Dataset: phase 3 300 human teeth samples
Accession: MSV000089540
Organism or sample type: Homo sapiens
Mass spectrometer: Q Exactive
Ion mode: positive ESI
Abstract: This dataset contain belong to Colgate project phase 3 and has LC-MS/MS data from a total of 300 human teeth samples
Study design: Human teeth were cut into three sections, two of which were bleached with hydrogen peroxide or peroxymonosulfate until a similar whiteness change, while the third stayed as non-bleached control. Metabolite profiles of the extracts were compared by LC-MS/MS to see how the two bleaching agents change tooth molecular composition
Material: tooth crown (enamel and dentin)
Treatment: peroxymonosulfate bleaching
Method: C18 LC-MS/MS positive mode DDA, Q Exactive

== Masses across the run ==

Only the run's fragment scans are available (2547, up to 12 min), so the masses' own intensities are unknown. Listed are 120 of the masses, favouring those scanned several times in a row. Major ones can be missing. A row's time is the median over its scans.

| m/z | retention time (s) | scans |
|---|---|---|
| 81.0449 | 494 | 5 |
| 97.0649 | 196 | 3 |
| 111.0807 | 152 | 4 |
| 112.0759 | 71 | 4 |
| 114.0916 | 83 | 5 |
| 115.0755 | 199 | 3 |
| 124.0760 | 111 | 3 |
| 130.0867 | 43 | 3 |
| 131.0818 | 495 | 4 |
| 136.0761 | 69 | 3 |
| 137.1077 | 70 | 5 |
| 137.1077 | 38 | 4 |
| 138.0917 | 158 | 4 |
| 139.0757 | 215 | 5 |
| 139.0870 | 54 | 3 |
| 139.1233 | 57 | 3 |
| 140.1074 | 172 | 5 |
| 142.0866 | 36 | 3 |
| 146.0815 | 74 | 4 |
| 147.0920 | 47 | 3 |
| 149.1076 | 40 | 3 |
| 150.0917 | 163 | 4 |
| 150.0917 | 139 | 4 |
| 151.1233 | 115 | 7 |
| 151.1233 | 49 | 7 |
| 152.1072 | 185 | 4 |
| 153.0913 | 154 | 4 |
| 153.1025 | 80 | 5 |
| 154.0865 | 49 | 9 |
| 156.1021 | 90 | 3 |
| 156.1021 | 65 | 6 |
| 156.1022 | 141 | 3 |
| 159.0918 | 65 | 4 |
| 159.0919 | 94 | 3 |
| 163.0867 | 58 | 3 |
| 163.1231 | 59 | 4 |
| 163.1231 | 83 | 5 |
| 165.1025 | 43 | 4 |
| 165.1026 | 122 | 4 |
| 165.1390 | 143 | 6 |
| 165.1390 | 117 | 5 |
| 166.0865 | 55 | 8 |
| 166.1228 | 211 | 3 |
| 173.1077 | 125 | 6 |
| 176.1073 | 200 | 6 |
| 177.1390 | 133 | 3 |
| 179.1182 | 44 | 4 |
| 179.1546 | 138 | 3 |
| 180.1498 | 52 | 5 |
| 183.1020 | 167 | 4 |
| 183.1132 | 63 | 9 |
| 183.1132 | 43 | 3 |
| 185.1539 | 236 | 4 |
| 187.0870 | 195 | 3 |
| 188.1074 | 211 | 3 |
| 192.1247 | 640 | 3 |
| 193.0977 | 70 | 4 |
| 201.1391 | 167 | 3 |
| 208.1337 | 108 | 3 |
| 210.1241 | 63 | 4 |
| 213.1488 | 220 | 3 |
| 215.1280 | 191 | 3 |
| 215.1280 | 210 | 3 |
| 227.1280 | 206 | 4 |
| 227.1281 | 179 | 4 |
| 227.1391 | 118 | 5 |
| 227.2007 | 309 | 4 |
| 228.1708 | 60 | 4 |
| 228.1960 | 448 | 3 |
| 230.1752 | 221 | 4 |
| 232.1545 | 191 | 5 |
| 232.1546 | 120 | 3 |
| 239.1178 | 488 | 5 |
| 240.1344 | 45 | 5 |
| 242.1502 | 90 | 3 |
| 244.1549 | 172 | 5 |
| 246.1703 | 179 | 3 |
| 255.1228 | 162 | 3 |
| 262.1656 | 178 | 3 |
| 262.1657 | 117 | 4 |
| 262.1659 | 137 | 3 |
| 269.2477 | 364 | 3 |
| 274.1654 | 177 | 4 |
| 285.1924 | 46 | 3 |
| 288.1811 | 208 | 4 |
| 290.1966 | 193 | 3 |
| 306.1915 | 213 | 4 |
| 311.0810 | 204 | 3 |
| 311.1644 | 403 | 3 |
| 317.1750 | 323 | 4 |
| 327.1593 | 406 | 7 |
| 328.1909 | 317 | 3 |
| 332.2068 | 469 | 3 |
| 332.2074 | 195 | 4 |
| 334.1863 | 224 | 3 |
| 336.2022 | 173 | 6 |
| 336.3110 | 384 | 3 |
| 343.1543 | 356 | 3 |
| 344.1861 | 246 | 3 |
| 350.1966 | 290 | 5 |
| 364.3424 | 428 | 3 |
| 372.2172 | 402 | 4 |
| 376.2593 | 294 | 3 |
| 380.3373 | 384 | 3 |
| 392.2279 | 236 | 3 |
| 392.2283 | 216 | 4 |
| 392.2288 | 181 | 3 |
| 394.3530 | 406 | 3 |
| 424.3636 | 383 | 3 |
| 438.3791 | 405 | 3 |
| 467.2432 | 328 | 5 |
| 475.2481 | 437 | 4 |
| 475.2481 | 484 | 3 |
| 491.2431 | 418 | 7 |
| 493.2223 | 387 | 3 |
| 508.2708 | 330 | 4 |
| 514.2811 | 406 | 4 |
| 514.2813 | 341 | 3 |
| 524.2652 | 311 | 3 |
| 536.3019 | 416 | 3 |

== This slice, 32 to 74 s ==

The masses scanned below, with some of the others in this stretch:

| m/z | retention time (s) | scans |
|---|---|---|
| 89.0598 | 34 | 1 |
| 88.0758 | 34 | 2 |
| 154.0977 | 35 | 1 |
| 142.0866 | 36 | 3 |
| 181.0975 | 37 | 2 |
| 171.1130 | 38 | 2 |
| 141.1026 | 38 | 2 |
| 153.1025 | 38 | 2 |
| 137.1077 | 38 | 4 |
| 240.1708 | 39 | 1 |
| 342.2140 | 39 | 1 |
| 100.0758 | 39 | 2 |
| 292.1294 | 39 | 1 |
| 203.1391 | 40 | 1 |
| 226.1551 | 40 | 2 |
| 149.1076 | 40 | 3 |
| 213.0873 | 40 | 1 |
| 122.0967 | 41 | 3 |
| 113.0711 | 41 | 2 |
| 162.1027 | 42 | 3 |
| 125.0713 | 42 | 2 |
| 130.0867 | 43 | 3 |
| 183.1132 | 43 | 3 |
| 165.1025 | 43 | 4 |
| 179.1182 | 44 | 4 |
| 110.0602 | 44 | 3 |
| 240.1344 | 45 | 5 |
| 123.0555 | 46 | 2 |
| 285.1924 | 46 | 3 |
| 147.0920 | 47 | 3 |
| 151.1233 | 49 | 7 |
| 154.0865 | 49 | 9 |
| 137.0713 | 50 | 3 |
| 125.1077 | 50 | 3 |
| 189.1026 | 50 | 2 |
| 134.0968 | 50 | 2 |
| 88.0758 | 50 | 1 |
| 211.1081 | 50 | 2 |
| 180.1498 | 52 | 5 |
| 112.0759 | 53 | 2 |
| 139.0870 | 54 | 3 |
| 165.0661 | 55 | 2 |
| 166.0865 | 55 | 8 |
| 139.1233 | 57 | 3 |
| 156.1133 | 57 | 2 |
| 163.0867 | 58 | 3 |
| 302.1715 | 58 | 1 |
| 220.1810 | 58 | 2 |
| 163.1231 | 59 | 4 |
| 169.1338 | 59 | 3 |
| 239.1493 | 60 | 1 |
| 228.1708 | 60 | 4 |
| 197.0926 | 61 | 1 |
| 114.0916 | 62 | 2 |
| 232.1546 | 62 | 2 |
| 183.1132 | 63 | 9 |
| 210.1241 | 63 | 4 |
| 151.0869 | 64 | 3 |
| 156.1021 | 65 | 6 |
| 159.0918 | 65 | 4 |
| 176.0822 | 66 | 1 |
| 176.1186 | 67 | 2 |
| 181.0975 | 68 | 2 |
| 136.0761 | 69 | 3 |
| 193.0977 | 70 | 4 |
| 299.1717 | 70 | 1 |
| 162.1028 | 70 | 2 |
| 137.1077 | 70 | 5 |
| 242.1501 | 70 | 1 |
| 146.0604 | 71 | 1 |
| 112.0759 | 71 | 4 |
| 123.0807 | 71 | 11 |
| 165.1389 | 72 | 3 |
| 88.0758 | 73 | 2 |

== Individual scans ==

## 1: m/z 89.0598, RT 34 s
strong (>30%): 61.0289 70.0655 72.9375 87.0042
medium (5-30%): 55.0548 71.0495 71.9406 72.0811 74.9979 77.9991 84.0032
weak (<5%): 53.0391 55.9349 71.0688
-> Neutral losses: H2O to 71.0495, C2H4 to 61.0289. Fragments with one fitting formula: 71.0495 C4H7O+, 61.0289 C2H5O2+, 55.0548 C4H7+.

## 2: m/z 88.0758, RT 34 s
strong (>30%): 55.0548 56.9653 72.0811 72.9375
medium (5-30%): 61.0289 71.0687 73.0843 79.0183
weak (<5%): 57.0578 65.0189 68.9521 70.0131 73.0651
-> Best ion formula, uncertain: C4H10NO+.

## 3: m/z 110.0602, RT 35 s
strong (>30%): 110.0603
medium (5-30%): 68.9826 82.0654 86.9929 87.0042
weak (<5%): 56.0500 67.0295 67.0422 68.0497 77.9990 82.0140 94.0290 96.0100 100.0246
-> C6H8NO+; most likely C6H7NO as [M+H]+. No structure assigned.

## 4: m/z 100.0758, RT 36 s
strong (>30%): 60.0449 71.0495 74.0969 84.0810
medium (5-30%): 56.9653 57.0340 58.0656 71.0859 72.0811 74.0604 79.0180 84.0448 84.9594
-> Ion formula C5H10NO+; adduct and structure open.
Peak assignments: m/z 84.0448 C4H6NO+ | m/z 74.0604 C3H8NO+ | m/z 72.0811 C4H10N+ | m/z 71.0495 C4H7O+ | m/z 60.0449 C2H6NO+ | m/z 58.0656 C3H8N+ | m/z 57.0340 C3H5O+

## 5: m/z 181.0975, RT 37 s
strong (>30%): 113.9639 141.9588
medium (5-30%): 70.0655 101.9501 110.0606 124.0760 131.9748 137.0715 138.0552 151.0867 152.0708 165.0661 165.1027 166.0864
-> Ion formula C9H13N2O2+; adduct and structure open. This scan alone may not settle the call.

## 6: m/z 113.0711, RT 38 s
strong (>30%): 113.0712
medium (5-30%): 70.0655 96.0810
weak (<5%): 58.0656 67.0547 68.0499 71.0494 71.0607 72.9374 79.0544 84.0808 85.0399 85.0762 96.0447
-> C5H9N2O+; most likely C5H8N2O as [M+H]+. No structure assigned.
Peak assignments: m/z 113.0712 precursor | m/z 96.0447 C5H6NO+ | m/z 85.0762 C4H9N2+ | m/z 71.0607 C3H7N2+ | m/z 71.0494 C4H7O+ | m/z 70.0655 C4H8N+ | m/z 68.0499 C4H6N+

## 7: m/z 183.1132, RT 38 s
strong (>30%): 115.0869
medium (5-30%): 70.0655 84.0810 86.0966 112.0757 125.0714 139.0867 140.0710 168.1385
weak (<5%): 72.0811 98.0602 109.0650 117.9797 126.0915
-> C9H15N2O2+; most likely C9H14N2O2 as [M+H]+. No structure assigned.
Peak assignments: m/z 140.0710 C7H10NO2+ | m/z 139.0867 C7H11N2O+ | m/z 126.0915 C7H12NO+ | m/z 125.0714 C6H9N2O+ | m/z 115.0869 C5H11N2O+ | m/z 112.0757 C6H10NO+ | m/z 109.0650 C7H9O+ | m/z 98.0602 C5H8NO+ | m/z 86.0966 C5H12N+ | m/z 84.0810 C5H10N+ | m/z 72.0811 C4H10N+ | m/z 70.0655 C4H8N+

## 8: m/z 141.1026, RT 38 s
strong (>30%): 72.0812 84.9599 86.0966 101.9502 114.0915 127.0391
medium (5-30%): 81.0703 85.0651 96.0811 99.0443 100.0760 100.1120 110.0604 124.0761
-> Best ion formula, uncertain: C7H13N2O+. Possibly formed in the source.
Peak assignments: m/z 124.0761 C7H10NO+ | m/z 114.0915 C6H12NO+ | m/z 110.0604 C6H8NO+ | m/z 100.0760 C5H10NO+ | m/z 96.0811 C6H10N+ | m/z 86.0966 C5H12N+ | m/z 85.0651 C5H9O+ | m/z 81.0703 C6H9+ | m/z 72.0812 C4H10N+

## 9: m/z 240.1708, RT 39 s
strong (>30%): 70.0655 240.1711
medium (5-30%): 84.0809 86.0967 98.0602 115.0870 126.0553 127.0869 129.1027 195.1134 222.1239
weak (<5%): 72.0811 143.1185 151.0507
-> Best ion formula, uncertain: C12H22N3O2+.
Peak assignments: m/z 240.1711 precursor | m/z 195.1134 C10H15N2O2+ | m/z 143.1185 C7H15N2O+ | m/z 129.1027 C6H13N2O+ | m/z 127.0869 C6H11N2O+ | m/z 126.0553 C6H8NO2+ | m/z 115.0870 C5H11N2O+ | m/z 98.0602 C5H8NO+ | m/z 86.0967 C5H12N+ | m/z 84.0809 C5H10N+ | m/z 72.0811 C4H10N+ | m/z 70.0655 C4H8N+

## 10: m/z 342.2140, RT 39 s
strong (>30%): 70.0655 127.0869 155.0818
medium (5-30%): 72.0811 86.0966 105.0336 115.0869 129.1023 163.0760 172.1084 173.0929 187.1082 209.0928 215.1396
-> C15H28N5O4+; most likely C15H27N5O4 as [M+H]+. No structure assigned.
Peak assignments: m/z 215.1396 C10H19N2O3+ | m/z 209.0928 C10H13N2O3+ | m/z 187.1082 C8H15N2O3+ | m/z 173.0929 C7H13N2O3+ | m/z 172.1084 C7H14N3O2+ | m/z 163.0760 C10H11O2+ | m/z 155.0818 C7H11N2O2+ | m/z 129.1023 C6H13N2O+ | m/z 127.0869 C6H11N2O+ | m/z 115.0869 C5H11N2O+ | m/z 105.0336 C7H5O+ | m/z 86.0966 C5H12N+ | m/z 72.0811 C4H10N+ | m/z 70.0655 C4H8N+

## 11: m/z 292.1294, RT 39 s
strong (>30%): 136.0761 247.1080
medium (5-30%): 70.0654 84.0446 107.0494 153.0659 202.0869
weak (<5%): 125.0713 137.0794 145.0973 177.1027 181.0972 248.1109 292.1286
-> Best ion formula, uncertain: C14H18N3O4+. Likely class: Carboxylic acids and derivatives.
Peak assignments: m/z 292.1286 precursor | m/z 247.1080 C13H15N2O3+ | m/z 202.0869 C12H12NO2+ | m/z 177.1027 C10H13N2O+ | m/z 153.0659 C7H9N2O2+ | m/z 136.0761 C8H10NO+ | m/z 107.0494 C7H7O+ | m/z 84.0446 C4H6NO+ | m/z 70.0654 C4H8N+

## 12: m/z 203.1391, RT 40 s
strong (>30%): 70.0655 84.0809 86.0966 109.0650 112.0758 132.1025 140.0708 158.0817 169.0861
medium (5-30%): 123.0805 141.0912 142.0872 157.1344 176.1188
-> C9H19N2O3+; most likely C9H18N2O3 as [M+H]+. No structure assigned. Likely class: Carboxylic acids and derivatives.
Possible structures for C9H18N2O3 [M+H]+ (probability): Ala-Ile, CCC(C)C(NC(=O)C(C)N)C(=O)O (6%) | Ala-Leu, CC(C)CC(NC(=O)C(C)N)C(=O)O (4%) | not listed (90%)
Peak assignments: m/z 158.0817 C7H12NO3+ | m/z 157.1344 C8H17N2O+ | m/z 142.0872 C7H12NO2+ | m/z 141.0912 C8H13O2+ | m/z 140.0708 C7H10NO2+ | m/z 132.1025 C6H14NO2+ | m/z 123.0805 C8H11O+ | m/z 112.0758 C6H10NO+ | m/z 109.0650 C7H9O+ | m/z 86.0966 C5H12N+ | m/z 84.0809 C5H10N+ | m/z 70.0655 C4H8N+

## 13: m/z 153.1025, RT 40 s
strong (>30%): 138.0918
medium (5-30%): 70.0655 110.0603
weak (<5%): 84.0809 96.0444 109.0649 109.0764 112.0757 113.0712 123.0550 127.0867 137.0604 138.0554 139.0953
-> Ion formula C8H13N2O+; adduct and structure open.

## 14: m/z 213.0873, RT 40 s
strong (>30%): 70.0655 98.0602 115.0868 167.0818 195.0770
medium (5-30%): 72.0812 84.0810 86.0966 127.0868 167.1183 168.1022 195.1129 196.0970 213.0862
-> Tentatively 4-oxo-4-[(2-oxopiperidin-3-yl)amino]but-2-enoic acid, O=C(O)C=CC(=O)NC1CCCNC1=O or a related isomer (C9H12N2O4, [M+H]+). Likely class: Carboxylic acids and derivatives.
Possible structures for C9H12N2O4 [M+H]+ (probability): 4-oxo-4-[(2-oxopiperidin-3-yl)amino]but-2-enoic acid, O=C(O)C=CC(=O)NC1CCCNC1=O (20%) | not listed (80%)
Peak assignments: m/z 213.0862 precursor | m/z 195.0770 C9H11N2O3+ | m/z 167.0818 C8H11N2O2+ | m/z 127.0868 C6H11N2O+ | m/z 115.0868 C5H11N2O+ | m/z 98.0602 C5H8NO+ | m/z 84.0810 C5H10N+ | m/z 72.0812 C4H10N+ | m/z 70.0655 C4H8N+

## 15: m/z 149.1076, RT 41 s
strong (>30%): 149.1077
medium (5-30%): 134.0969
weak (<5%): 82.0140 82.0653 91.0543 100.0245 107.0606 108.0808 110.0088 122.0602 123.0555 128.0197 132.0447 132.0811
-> Ion formula C9H13N2+; adduct and structure open.

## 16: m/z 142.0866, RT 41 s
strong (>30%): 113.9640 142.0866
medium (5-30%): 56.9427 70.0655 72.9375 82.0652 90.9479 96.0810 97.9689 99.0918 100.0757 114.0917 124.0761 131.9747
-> C7H12NO2+; most likely C7H11NO2 as [M+H]+. No structure assigned. Some main peaks are unassigned, so the spectrum may be mixed.

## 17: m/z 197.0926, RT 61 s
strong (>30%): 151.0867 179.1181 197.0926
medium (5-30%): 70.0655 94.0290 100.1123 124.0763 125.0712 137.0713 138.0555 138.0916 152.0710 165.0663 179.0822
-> Ion formula C9H13N2O3+; adduct and structure open.
Peak assignments: m/z 197.0926 precursor | m/z 179.0822 C9H11N2O2+ | m/z 165.0663 C8H9N2O2+ | m/z 152.0710 C8H10NO2+ | m/z 151.0867 C8H11N2O+ | m/z 138.0916 C8H12NO+ | m/z 138.0555 C7H8NO2+ | m/z 137.0713 C7H9N2O+ | m/z 125.0712 C6H9N2O+ | m/z 124.0763 C7H10NO+ | m/z 94.0290 C5H4NO+ | m/z 70.0655 C4H8N+

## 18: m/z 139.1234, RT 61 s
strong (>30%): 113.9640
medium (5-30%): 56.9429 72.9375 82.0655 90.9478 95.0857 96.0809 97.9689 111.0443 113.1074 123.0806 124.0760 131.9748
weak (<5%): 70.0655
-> Best ion formula, uncertain: C8H15N2+. This scan alone may not settle the call. Some main peaks are unassigned, so the spectrum may be mixed.

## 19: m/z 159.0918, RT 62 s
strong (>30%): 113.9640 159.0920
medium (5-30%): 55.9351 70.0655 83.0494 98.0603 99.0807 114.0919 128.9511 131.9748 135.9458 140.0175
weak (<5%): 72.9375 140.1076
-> Best ion formula, uncertain: C10H11N2+. This scan alone may not settle the call.

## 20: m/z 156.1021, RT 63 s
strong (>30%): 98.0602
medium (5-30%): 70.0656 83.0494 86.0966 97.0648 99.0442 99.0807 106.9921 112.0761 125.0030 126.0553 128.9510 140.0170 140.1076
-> C8H14NO2+; most likely C8H13NO2 as [M+H]+. No structure assigned.
Peak assignments: m/z 126.0553 C6H8NO2+ | m/z 112.0761 C6H10NO+ | m/z 99.0807 C6H11O+ | m/z 99.0442 C5H7O2+ | m/z 98.0602 C5H8NO+ | m/z 97.0648 C6H9O+ | m/z 86.0966 C5H12N+ | m/z 83.0494 C5H7O+ | m/z 70.0656 C4H8N+

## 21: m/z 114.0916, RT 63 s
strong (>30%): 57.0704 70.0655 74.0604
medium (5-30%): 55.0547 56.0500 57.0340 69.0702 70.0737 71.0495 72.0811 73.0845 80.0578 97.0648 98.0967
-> C6H12NO+; most likely C6H11NO as [M+H]+. No structure assigned.
Peak assignments: m/z 97.0648 C6H9O+ | m/z 74.0604 C3H8NO+ | m/z 72.0811 C4H10N+ | m/z 71.0495 C4H7O+ | m/z 70.0655 C4H8N+ | m/z 69.0702 C5H9+ | m/z 57.0704 C4H9+ | m/z 57.0340 C3H5O+ | m/z 56.0500 C3H6N+ | m/z 55.0547 C4H7+

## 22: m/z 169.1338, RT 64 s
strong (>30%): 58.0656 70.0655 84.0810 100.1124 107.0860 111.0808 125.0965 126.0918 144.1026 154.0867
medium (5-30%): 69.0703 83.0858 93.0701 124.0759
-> Best ion formula, uncertain: C9H17N2O+.
Peak assignments: m/z 126.0918 C7H12NO+ | m/z 125.0965 C8H13O+ | m/z 124.0759 C7H10NO+ | m/z 111.0808 C7H11O+ | m/z 107.0860 C8H11+ | m/z 100.1124 C6H14N+ | m/z 93.0701 C7H9+ | m/z 84.0810 C5H10N+ | m/z 83.0858 C6H11+ | m/z 70.0655 C4H8N+ | m/z 69.0703 C5H9+ | m/z 58.0656 C3H8N+

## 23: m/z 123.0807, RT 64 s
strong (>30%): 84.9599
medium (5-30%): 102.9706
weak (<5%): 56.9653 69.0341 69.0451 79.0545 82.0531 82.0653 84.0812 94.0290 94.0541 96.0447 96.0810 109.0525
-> Ion formula C8H11O+; adduct and structure open. This scan alone may not settle the call. Some main peaks are unassigned, so the spectrum may be mixed.

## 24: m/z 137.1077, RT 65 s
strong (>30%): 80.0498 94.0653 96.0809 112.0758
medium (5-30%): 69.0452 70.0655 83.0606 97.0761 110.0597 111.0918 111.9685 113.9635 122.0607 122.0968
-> Best ion formula, uncertain: C8H13N2+.
Peak assignments: m/z 111.0918 C6H11N2+ | m/z 97.0761 C5H9N2+ | m/z 96.0809 C6H10N+ | m/z 94.0653 C6H8N+ | m/z 83.0606 C4H7N2+ | m/z 80.0498 C5H6N+ | m/z 70.0655 C4H8N+ | m/z 69.0452 C3H5N2+

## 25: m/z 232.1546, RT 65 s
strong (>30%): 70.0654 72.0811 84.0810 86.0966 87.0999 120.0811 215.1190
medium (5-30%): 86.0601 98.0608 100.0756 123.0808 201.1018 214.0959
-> Neutral losses: C6H10O4 to 86.0966. Candidate ion formulas, none certain: C11H22NO4+ 0.58. Under C11H22NO4+: fragment formulas: 123.0808 C8H11O+, 120.0811 C8H10N+, 100.0756 C5H10NO+, 98.0608 C5H8NO+, 86.0966 C5H12N+, 86.0601 C4H8NO+, 84.0810 C5H10N+, 72.0811 C4H10N+, 70.0654 C4H8N+.

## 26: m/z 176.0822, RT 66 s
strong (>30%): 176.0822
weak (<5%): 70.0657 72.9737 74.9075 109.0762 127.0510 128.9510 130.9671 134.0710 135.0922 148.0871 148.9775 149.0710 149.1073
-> Ion formula C9H10N3O+; adduct and structure open. This scan alone may not settle the call.

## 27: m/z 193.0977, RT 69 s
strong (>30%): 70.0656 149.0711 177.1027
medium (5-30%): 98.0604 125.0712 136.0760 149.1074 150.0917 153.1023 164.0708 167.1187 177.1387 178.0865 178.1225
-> Best ion formula, uncertain: C10H13N2O2+. This scan alone may not settle the call.
Peak assignments: m/z 164.0708 C9H10NO2+ | m/z 150.0917 C9H12NO+ | m/z 149.1074 C9H13N2+ | m/z 149.0711 C8H9N2O+ | m/z 136.0760 C8H10NO+ | m/z 125.0712 C6H9N2O+ | m/z 98.0604 C5H8NO+ | m/z 70.0656 C4H8N+

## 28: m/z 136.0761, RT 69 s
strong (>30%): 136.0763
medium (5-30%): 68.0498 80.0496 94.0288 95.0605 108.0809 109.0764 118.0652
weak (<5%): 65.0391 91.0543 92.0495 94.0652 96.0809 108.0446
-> Ion formula C8H10NO+; adduct and structure open.
Peak assignments: m/z 136.0763 precursor | m/z 118.0652 C8H8N+ | m/z 108.0809 C7H10N+ | m/z 108.0446 C6H6NO+ | m/z 94.0652 C6H8N+ | m/z 94.0288 C5H4NO+ | m/z 92.0495 C6H6N+ | m/z 91.0543 C7H7+ | m/z 80.0496 C5H6N+ | m/z 68.0498 C4H6N+ | m/z 65.0391 C5H5+

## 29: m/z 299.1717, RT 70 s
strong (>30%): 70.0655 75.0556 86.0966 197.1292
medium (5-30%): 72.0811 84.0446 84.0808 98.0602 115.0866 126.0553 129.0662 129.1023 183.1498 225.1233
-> C13H23N4O4+; most likely C13H22N4O4 as [M+H]+. No structure assigned.
Peak assignments: m/z 225.1233 C11H17N2O3+ | m/z 197.1292 C10H17N2O2+ | m/z 183.1498 C10H19N2O+ | m/z 129.1023 C6H13N2O+ | m/z 129.0662 C5H9N2O2+ | m/z 126.0553 C6H8NO2+ | m/z 115.0866 C5H11N2O+ | m/z 98.0602 C5H8NO+ | m/z 86.0966 C5H12N+ | m/z 84.0808 C5H10N+ | m/z 84.0446 C4H6NO+ | m/z 75.0556 C2H7N2O+ | m/z 72.0811 C4H10N+ | m/z 70.0655 C4H8N+

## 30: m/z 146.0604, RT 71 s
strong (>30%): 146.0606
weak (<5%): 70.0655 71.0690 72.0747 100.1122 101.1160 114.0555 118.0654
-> Ion formula C9H8NO+; adduct and structure open. This scan alone may not settle the call.

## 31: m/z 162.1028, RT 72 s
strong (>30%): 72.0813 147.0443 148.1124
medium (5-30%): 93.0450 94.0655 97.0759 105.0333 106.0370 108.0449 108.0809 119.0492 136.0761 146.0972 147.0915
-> Best ion formula, uncertain: C9H12N3+. This scan alone may not settle the call. Some main peaks are unassigned, so the spectrum may be mixed.

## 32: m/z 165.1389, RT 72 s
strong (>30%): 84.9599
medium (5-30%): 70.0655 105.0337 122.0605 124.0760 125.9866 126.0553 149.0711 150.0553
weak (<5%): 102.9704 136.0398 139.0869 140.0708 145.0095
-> Ion formula C10H17N2+; adduct and structure open. This scan alone may not settle the call. Some main peaks are unassigned, so the spectrum may be mixed.

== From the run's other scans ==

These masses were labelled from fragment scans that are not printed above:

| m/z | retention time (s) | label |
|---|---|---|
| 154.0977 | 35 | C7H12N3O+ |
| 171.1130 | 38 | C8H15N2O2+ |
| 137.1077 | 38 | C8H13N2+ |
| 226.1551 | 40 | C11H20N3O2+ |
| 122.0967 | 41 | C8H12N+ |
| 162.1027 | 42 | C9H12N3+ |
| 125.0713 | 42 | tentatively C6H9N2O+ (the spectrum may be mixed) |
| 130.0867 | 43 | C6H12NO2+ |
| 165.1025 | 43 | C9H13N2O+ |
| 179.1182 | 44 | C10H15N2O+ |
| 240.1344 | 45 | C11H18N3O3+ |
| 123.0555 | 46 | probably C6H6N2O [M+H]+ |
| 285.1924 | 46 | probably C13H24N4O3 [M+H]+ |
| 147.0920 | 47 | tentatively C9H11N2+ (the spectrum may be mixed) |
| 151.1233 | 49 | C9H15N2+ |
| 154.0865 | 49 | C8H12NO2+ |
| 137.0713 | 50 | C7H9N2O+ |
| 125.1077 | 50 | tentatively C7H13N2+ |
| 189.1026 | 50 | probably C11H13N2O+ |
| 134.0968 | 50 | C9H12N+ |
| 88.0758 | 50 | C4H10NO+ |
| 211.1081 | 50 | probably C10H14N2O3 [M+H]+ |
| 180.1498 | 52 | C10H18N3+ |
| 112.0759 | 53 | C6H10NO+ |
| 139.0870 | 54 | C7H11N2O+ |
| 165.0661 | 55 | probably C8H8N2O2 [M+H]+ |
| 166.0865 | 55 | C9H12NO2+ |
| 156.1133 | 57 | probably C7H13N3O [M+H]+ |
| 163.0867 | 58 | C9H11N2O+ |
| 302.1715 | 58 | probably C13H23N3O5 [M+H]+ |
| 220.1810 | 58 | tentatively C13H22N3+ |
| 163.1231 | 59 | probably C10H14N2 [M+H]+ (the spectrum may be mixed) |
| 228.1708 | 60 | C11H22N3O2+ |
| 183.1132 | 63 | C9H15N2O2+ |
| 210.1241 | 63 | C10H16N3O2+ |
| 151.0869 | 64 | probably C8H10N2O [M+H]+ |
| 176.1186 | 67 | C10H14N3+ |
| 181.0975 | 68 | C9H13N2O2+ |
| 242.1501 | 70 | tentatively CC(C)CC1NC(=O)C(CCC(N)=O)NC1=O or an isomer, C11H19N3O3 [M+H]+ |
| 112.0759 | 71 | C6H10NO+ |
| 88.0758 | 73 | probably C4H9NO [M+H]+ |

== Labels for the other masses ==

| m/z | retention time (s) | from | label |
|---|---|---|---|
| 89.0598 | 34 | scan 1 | unassigned |
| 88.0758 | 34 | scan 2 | tentatively C4H10NO+ |
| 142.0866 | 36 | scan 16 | probably C7H11NO2 [M+H]+ (the spectrum may be mixed) |
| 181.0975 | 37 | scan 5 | probably C9H13N2O2+ |
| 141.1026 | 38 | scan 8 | tentatively C7H13N2O+ |
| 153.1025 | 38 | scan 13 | probably C8H13N2O+ |
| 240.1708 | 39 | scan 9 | tentatively C12H22N3O2+ |
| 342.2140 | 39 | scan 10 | probably C15H27N5O4 [M+H]+ |
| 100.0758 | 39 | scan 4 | C5H10NO+ |
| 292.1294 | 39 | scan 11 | tentatively C14H18N3O4+ |
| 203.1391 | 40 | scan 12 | probably C9H18N2O3 [M+H]+ |
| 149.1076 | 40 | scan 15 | probably C9H13N2+ |
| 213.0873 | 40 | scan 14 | tentatively 4-oxo-4-[(2-oxopiperidin-3-yl)amino]but-2-enoic acid or an isomer, C9H12N2O4 [M+H]+ |
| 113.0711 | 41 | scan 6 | probably C5H8N2O [M+H]+ |
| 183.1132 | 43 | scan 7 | probably C9H14N2O2 [M+H]+ |
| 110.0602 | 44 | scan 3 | probably C6H7NO [M+H]+ |
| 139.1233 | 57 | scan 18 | tentatively C8H15N2+ (the spectrum may be mixed) |
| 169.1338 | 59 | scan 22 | tentatively C9H17N2O+ |
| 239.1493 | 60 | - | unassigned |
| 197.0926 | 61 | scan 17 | C9H13N2O3+ |
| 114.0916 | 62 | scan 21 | probably C6H11NO [M+H]+ |
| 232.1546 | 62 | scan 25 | unassigned |
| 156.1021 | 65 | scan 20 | probably C8H13NO2 [M+H]+ |
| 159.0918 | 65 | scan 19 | tentatively C10H11N2+ |
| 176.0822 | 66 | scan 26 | probably C9H10N3O+ |
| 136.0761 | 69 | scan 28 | C8H10NO+ |
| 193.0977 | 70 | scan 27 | tentatively C10H13N2O2+ |
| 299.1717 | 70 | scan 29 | probably C13H22N4O4 [M+H]+ |
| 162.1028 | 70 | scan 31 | tentatively C9H12N3+ (the spectrum may be mixed) |
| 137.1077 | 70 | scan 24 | tentatively C8H13N2+ |
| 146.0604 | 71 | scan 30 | probably C9H8NO+ |
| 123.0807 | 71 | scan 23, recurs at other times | probably C8H11O+ (the spectrum may be mixed) (perhaps background, or a peak's tail) |
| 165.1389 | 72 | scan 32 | probably C10H17N2+ (the spectrum may be mixed) |